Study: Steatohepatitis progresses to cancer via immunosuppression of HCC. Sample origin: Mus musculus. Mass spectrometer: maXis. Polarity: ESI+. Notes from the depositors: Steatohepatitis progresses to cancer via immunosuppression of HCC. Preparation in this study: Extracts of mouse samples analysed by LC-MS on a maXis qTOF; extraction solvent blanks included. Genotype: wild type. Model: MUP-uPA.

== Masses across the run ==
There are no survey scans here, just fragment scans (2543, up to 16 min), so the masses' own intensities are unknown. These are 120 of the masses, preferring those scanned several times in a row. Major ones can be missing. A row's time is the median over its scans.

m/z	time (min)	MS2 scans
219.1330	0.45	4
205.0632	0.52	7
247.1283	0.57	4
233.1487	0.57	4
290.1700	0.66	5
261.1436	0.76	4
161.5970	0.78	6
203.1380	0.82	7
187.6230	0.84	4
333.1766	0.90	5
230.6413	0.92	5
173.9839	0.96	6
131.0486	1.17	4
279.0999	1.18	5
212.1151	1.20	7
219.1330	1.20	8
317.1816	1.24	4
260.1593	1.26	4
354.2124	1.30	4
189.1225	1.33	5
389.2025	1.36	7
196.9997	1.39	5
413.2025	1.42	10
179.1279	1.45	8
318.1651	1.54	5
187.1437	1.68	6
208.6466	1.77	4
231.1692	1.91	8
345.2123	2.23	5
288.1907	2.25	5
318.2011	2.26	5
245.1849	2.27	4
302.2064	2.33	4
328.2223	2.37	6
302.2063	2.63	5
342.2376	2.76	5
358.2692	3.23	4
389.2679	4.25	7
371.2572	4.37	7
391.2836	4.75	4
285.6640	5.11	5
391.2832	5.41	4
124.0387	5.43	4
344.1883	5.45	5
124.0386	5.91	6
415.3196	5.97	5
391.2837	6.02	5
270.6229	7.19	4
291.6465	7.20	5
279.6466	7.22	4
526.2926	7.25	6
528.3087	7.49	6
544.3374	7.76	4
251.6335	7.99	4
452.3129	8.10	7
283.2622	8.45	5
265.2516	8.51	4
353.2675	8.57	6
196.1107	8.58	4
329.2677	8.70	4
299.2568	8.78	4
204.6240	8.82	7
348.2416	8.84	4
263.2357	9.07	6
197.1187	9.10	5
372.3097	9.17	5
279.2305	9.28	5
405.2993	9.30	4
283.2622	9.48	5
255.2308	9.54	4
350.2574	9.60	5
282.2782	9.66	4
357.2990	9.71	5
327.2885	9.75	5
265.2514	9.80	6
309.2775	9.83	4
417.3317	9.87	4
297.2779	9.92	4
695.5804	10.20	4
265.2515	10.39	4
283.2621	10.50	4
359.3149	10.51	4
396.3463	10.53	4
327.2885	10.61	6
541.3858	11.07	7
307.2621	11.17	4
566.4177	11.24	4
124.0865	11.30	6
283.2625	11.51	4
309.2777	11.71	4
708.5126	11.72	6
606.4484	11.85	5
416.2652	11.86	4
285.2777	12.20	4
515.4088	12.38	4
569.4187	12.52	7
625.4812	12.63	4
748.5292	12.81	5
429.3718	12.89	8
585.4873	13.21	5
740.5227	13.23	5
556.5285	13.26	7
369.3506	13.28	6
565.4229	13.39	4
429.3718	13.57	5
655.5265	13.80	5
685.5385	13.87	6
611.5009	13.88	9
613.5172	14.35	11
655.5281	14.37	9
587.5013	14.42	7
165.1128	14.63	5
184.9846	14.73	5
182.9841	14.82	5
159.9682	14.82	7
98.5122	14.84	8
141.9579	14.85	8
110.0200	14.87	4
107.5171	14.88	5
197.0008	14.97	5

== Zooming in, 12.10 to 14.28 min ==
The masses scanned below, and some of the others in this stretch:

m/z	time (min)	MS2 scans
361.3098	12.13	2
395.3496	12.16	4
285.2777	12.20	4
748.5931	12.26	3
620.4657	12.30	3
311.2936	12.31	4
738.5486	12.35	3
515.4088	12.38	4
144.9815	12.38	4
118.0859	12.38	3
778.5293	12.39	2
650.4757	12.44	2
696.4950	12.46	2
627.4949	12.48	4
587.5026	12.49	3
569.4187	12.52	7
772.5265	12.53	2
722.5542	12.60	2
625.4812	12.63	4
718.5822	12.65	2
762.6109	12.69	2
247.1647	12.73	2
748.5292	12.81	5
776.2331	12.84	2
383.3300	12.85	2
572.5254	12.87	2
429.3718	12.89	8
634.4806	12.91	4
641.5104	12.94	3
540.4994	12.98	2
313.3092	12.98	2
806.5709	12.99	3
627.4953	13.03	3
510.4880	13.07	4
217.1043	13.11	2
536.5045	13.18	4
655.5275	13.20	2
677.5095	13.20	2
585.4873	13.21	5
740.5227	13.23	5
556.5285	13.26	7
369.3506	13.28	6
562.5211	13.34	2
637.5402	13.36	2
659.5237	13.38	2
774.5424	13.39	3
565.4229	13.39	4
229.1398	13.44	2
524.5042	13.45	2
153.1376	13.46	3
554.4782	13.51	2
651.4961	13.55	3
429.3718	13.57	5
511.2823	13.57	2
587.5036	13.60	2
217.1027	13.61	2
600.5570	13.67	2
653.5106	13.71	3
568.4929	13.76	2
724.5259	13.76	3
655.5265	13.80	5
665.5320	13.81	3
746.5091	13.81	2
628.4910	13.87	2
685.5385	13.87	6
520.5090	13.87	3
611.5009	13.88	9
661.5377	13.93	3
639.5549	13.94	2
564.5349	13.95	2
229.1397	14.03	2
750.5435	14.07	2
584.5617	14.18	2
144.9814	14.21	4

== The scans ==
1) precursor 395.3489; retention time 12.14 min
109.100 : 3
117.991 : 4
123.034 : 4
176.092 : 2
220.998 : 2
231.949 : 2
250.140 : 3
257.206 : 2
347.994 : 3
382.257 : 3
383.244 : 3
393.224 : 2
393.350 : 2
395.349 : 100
Best ion formula, uncertain: C25H47O3+. This ion alone may not settle the call.

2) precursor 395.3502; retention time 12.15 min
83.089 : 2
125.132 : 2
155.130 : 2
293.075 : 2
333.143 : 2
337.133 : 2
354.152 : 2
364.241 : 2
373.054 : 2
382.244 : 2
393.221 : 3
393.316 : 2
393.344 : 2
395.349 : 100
Best ion formula, uncertain: C25H47O3+. This ion alone may not settle the call.

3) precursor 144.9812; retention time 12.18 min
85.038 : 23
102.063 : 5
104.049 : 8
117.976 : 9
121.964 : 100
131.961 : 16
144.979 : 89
No formula scored well. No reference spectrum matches.

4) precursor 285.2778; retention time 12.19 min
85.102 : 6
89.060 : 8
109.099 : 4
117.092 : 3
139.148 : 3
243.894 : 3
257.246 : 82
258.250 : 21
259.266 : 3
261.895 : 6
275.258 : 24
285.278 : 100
Tentatively ethyl hexadecanoate, CCCCCCCCCCCCCCCC(=O)OCC or a related isomer (C18H36O2, [M+H]+). Likely class: Fatty Acyls. A better scan would help confirm this.
Fragment ions:
- m/z 285.278 C18H37O2+ (precursor)
- m/z 257.246 C16H33O2+ loss of C2H4
- m/z 85.102 C6H13+

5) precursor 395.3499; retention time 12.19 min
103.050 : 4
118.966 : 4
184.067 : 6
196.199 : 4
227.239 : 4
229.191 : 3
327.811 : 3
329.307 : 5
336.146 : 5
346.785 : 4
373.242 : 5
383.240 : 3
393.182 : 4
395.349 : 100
Best ion formula, uncertain: C25H47O3+. This ion alone may not settle the call.

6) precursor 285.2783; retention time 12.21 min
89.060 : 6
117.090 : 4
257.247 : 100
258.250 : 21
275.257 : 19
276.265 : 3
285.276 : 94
[M+H]+ of C18H36O2; probably ethyl hexadecanoate, CCCCCCCCCCCCCCCC(=O)OCC or a near isomer. Likely class: Fatty Acyls.
Fragment ions:
- m/z 285.276 C18H37O2+ (precursor)
- m/z 257.247 C16H33O2+ loss of C2H4

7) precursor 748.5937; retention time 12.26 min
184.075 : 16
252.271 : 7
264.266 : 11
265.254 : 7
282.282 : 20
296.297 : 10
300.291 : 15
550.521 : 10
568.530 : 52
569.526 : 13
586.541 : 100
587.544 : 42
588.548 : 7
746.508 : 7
Ion C41H82NO10+, likely [M+H]+ of C41H81NO10; structure open.
Fragment ions:
- m/z 586.541 C35H72NO5+
- m/z 569.526 C39H69O2+
- m/z 568.530 C35H70NO4+
- m/z 550.521 C35H68NO3+
- m/z 300.291 C18H38NO2+
- m/z 265.254 C18H33O+
- m/z 264.266 C18H34N+
- m/z 184.075 C12H10NO+

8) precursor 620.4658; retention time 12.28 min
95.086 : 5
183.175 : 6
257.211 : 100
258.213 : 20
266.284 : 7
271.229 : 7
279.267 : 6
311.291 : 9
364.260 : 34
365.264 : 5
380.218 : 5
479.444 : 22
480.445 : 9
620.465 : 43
A weak lead: PE O-28:1, C33H66NO7P, [M+H]+.
Fragment ions:
- m/z 620.465 C33H67NO7P+ (precursor)
- m/z 479.444 C31H59O3+
- m/z 380.218 C17H35NO6P+
- m/z 364.260 C18H39NO4P+
- m/z 311.291 C20H39O2+
- m/z 279.267 C19H35O+
- m/z 266.284 C18H36N+
- m/z 257.211 C15H29O3+
- m/z 183.175 C12H23O+
- m/z 95.086 C7H11+

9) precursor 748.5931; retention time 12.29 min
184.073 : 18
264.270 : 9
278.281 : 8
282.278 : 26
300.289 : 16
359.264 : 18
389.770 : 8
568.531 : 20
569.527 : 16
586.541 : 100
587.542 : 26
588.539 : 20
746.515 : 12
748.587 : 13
Likely the lipid HexCer 35:0;O4 (C41H81NO10, [M+H]+).
Fragment ions:
- m/z 748.587 C41H82NO10+ (precursor)
- m/z 586.541 C35H72NO5+
- m/z 569.527 C39H69O2+
- m/z 568.531 C35H70NO4+
- m/z 300.289 C18H38NO2+
- m/z 282.278 C18H36NO+
- m/z 264.270 C18H34N+

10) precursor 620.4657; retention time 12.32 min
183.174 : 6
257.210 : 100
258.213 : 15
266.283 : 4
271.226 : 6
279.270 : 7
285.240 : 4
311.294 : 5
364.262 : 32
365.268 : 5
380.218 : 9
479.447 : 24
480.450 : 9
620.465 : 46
A weak lead: PE O-28:1, C33H66NO7P, [M+H]+.
Fragment ions:
- m/z 620.465 C33H67NO7P+ (precursor)
- m/z 479.447 C31H59O3+
- m/z 380.218 C17H35NO6P+
- m/z 364.262 C18H39NO4P+
- m/z 311.294 C20H39O2+
- m/z 285.240 C17H33O3+
- m/z 279.270 C19H35O+
- m/z 271.226 C16H31O3+
- m/z 266.283 C18H36N+
- m/z 257.210 C15H29O3+
- m/z 183.174 C12H23O+

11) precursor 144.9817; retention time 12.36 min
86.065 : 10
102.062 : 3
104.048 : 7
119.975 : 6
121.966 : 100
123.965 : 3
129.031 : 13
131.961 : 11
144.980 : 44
Likely inorganic or metal-containing ion.

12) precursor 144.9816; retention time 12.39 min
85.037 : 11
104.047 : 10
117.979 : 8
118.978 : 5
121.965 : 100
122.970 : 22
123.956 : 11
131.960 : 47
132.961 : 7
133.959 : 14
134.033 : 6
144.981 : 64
Likely inorganic or metal-containing ion.

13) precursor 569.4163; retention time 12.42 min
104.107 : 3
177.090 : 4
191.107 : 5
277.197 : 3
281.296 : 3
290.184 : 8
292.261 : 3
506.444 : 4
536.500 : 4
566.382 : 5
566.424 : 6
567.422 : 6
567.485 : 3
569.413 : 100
By mass alone: 104.107 C5H14NO+. Commonly read as 104.107 (choline), though other structures fit. No formula scored well. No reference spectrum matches.

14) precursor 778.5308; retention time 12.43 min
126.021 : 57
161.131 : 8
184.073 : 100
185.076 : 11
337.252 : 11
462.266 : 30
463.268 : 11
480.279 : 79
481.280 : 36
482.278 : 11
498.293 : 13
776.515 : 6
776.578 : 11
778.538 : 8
Best ion formula, uncertain: C44H77NO8P+. A better scan would help confirm this.
Fragment ions:
- m/z 778.538 C44H77NO8P+ (precursor)
- m/z 498.293 C26H45NO6P+
- m/z 184.073 C5H15NO4P+
- m/z 161.131 C12H17+

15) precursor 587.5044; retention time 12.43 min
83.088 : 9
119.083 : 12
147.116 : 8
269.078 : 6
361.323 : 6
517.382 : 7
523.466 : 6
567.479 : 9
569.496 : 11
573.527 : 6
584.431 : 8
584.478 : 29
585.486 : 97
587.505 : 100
Ion formula C38H67O4+; adduct and structure open. A better scan would help confirm this.

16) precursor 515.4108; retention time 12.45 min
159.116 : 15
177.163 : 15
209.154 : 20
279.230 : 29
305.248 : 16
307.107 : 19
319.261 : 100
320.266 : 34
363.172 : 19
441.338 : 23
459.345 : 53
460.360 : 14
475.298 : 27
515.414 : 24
Best ion formula, uncertain: C33H55O4+. A better scan would help confirm this.
Fragment ions:
- m/z 459.345 C29H47O4+ loss of C4H8
- m/z 441.338 C29H45O3+ loss of C4H10O
- m/z 319.261 C21H35O2+
- m/z 305.248 C20H33O2+
- m/z 279.230 C18H31O2+
- m/z 209.154 C13H21O2+
- m/z 177.163 C13H21+
- m/z 159.116 C12H15+

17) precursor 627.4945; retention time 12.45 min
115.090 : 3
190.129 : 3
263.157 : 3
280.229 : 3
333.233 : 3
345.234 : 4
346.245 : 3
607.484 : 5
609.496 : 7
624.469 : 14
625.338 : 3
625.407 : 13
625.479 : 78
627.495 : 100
Best ion formula, uncertain: C38H68NaO5+. This ion alone may not settle the call.

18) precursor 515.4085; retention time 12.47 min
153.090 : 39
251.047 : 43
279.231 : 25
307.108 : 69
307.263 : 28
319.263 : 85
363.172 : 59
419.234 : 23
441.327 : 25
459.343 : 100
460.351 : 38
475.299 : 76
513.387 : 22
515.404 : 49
Best ion formula, uncertain: C33H55O4+. A better scan would help confirm this. Some main peaks are unassigned, so the spectrum may be mixed.

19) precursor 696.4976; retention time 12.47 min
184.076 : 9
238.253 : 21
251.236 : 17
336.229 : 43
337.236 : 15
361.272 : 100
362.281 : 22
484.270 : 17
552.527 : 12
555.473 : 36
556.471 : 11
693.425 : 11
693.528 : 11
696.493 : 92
Best ion formula, uncertain: C39H71NO7P+. Likely class: Glycerophospholipids.
Fragment ions:
- m/z 696.493 C39H71NO7P+ (precursor)
- m/z 556.471 C36H62NO3+
- m/z 555.473 C37H63O3+
- m/z 361.272 C23H37O3+
- m/z 337.236 C20H33O4+
- m/z 251.236 C17H31O+
- m/z 238.253 C16H32N+
- m/z 184.076 C12H10NO+

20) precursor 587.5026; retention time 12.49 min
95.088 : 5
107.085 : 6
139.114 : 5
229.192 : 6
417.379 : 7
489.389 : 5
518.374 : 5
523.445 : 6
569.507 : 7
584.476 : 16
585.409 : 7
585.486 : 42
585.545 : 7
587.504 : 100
Best ion formula, uncertain: C38H67O4+. A better scan would help confirm this.

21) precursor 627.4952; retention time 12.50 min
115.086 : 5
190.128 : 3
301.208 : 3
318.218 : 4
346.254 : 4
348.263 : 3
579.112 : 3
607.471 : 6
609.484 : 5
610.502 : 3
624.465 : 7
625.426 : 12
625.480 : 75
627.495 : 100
Best ion formula, uncertain: C38H68NaO5+. This ion alone may not settle the call.

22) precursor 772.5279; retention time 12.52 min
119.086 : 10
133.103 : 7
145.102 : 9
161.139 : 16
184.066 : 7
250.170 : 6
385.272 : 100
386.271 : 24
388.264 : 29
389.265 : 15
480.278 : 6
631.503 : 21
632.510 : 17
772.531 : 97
A weak lead: PE O-40:9, C45H74NO7P, [M+H]+.
Fragment ions:
- m/z 772.531 C45H75NO7P+ (precursor)
- m/z 632.510 C39H71NO3P+
- m/z 389.265 C24H37O4+
- m/z 388.264 C27H34NO+
- m/z 119.086 C9H11+

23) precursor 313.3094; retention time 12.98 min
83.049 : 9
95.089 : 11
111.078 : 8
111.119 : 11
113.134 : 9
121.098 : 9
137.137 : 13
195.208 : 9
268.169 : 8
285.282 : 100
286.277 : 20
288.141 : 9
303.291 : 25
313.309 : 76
Best ion formula, uncertain: C20H41O2+. Some main peaks are unassigned, so the spectrum may be mixed.

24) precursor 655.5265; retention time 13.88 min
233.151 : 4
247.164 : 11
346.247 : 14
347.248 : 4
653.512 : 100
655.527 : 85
Best ion formula, uncertain: C42H71O5+. A better scan would help confirm this.

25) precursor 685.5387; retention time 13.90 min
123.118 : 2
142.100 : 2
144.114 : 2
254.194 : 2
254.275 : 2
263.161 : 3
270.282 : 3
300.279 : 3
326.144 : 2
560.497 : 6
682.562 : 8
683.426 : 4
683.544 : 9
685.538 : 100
No formula scored well. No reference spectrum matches.

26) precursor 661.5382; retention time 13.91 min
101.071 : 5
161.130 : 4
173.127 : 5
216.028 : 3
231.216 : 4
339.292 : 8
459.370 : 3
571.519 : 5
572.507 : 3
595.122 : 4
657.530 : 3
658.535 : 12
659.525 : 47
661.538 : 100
Best ion formula, uncertain: C39H74NaO6+. This ion alone may not settle the call.

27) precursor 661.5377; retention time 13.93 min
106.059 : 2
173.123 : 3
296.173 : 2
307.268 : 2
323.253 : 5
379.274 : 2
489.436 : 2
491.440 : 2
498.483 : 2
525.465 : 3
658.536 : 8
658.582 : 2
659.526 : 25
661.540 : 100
Best ion formula, uncertain: C39H74NaO6+. This ion alone may not settle the call.

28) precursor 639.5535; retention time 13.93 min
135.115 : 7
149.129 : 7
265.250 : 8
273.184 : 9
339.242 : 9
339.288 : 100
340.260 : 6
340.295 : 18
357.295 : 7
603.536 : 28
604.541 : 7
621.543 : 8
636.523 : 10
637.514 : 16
Best ion formula, uncertain: C39H75O6+.
Fragment ions:
- m/z 621.543 C39H73O5+ loss of H2O
- m/z 603.536 C39H71O4+ loss of 2 H2O
- m/z 339.288 C21H39O3+
- m/z 273.184 C18H25O2+
- m/z 265.250 C18H33O+
- m/z 135.115 C10H15+

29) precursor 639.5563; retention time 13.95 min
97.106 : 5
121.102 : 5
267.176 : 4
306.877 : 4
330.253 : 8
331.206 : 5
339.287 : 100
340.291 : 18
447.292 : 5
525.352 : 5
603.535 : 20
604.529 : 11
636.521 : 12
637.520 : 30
Ion C39H75O6+, likely [M+H]+ of C39H74O6; structure open.
Fragment ions:
- m/z 603.535 C39H71O4+ loss of 2 H2O
- m/z 339.287 C21H39O3+
- m/z 121.102 C9H13+

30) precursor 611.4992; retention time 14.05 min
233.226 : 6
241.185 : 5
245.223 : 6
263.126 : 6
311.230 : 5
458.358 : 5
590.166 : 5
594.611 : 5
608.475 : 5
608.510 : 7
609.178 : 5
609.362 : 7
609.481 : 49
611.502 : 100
No formula scored well. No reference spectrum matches.

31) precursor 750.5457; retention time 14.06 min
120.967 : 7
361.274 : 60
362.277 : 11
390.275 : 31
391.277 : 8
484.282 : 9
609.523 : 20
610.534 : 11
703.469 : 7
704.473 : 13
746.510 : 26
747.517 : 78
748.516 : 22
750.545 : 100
Ion formula C43H77NO7P+; adduct and structure open.

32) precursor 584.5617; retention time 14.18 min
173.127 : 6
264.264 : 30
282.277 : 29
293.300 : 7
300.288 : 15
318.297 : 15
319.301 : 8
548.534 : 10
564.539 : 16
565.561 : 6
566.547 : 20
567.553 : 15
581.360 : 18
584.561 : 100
Best ion formula, uncertain: C36H74NO4+.

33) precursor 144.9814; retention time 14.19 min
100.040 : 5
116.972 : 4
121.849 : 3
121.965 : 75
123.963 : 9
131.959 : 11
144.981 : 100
Likely inorganic or metal-containing ion.

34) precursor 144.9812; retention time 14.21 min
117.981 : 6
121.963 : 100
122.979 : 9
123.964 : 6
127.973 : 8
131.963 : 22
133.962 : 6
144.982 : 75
Likely inorganic or metal-containing ion.

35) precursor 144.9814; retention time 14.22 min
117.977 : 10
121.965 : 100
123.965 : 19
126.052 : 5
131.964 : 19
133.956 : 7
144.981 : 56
Likely inorganic or metal-containing ion.

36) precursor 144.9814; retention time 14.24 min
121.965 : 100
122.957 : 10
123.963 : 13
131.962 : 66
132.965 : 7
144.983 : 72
Likely inorganic or metal-containing ion.

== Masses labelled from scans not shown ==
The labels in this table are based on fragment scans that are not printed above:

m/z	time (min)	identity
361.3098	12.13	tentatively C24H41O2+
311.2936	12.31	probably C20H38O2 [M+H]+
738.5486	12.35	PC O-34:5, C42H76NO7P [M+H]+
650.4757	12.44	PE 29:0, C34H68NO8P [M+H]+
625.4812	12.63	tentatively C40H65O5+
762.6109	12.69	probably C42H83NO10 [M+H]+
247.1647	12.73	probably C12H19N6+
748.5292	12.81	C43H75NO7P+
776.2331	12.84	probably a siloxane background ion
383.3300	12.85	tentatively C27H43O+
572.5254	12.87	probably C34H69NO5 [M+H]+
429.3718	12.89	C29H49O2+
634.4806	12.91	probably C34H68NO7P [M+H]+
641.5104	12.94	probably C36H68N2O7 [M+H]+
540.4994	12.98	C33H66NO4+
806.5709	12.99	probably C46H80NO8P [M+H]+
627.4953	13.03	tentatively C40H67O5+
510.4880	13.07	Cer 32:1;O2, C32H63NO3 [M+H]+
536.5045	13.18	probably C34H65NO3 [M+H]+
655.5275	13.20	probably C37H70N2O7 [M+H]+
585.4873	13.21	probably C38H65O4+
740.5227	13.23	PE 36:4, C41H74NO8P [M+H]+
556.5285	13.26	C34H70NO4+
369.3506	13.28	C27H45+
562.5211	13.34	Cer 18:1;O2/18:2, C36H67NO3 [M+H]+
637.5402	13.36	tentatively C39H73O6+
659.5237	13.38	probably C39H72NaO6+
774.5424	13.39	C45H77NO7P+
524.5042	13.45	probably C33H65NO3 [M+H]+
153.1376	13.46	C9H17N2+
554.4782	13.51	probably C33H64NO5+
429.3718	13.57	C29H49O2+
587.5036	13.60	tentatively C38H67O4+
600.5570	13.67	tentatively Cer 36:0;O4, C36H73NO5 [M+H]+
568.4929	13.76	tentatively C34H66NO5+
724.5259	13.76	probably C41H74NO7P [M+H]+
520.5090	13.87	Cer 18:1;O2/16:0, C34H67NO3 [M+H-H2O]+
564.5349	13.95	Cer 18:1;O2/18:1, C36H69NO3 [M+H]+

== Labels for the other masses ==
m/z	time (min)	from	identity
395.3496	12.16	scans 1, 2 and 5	tentatively C25H47O3+
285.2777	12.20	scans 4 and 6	likely ethyl hexadecanoate or an isomer, C18H36O2 [M+H]+
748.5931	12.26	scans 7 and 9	likely HexCer 35:0;O4, C41H81NO10 [M+H]+
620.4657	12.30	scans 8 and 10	tentatively PE O-28:1, C33H66NO7P [M+H]+
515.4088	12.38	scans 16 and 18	tentatively C33H55O4+
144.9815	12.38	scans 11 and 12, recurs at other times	probably an inorganic or metal-containing ion (perhaps background, or a peak's tail)
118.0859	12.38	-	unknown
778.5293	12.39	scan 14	tentatively C44H77NO8P+
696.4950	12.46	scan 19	tentatively C39H71NO7P+
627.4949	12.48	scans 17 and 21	tentatively C38H68NaO5+
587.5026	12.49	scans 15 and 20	probably C38H67O4+
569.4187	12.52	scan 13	unknown
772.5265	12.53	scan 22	tentatively PE O-40:9, C45H74NO7P [M+H]+
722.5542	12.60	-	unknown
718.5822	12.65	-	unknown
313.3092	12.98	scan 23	tentatively C20H41O2+ (the spectrum may be mixed)
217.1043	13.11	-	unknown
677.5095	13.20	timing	probably [M+Na]+ of the molecule that gives 655.5275 (C37H70N2O7)
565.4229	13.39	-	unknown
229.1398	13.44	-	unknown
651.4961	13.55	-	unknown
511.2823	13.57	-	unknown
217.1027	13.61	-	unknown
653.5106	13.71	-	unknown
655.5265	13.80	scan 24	tentatively C42H71O5+
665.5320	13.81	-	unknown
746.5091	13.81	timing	probably [M+Na]+ of the molecule that gives 724.5259 (C41H74NO7P)
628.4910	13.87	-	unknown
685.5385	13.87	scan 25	unknown
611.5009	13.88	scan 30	unknown
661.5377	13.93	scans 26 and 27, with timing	probably [M+Na]+ of the molecule that gives 639.5549 (C39H74O6)
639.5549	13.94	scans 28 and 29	probably C39H74O6 [M+H]+
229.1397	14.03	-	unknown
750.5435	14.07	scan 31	probably C43H77NO7P+
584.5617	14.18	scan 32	tentatively C36H74NO4+
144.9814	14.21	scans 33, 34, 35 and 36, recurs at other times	probably an inorganic or metal-containing ion (perhaps background, or a peak's tail)

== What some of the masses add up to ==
- At 13.20 min, 2 masses probably come from one molecule, C37H70N2O7: 655.5275 [M+H]+ and 677.5095 [M+Na]+.
- At 13.76 min, 2 masses probably come from one molecule, C41H74NO7P: 724.5259 [M+H]+ and 746.5091 [M+Na]+.
- At 13.94 min, 2 masses probably come from one molecule, C39H74O6: 639.5549 [M+H]+ and 661.5377 [M+Na]+.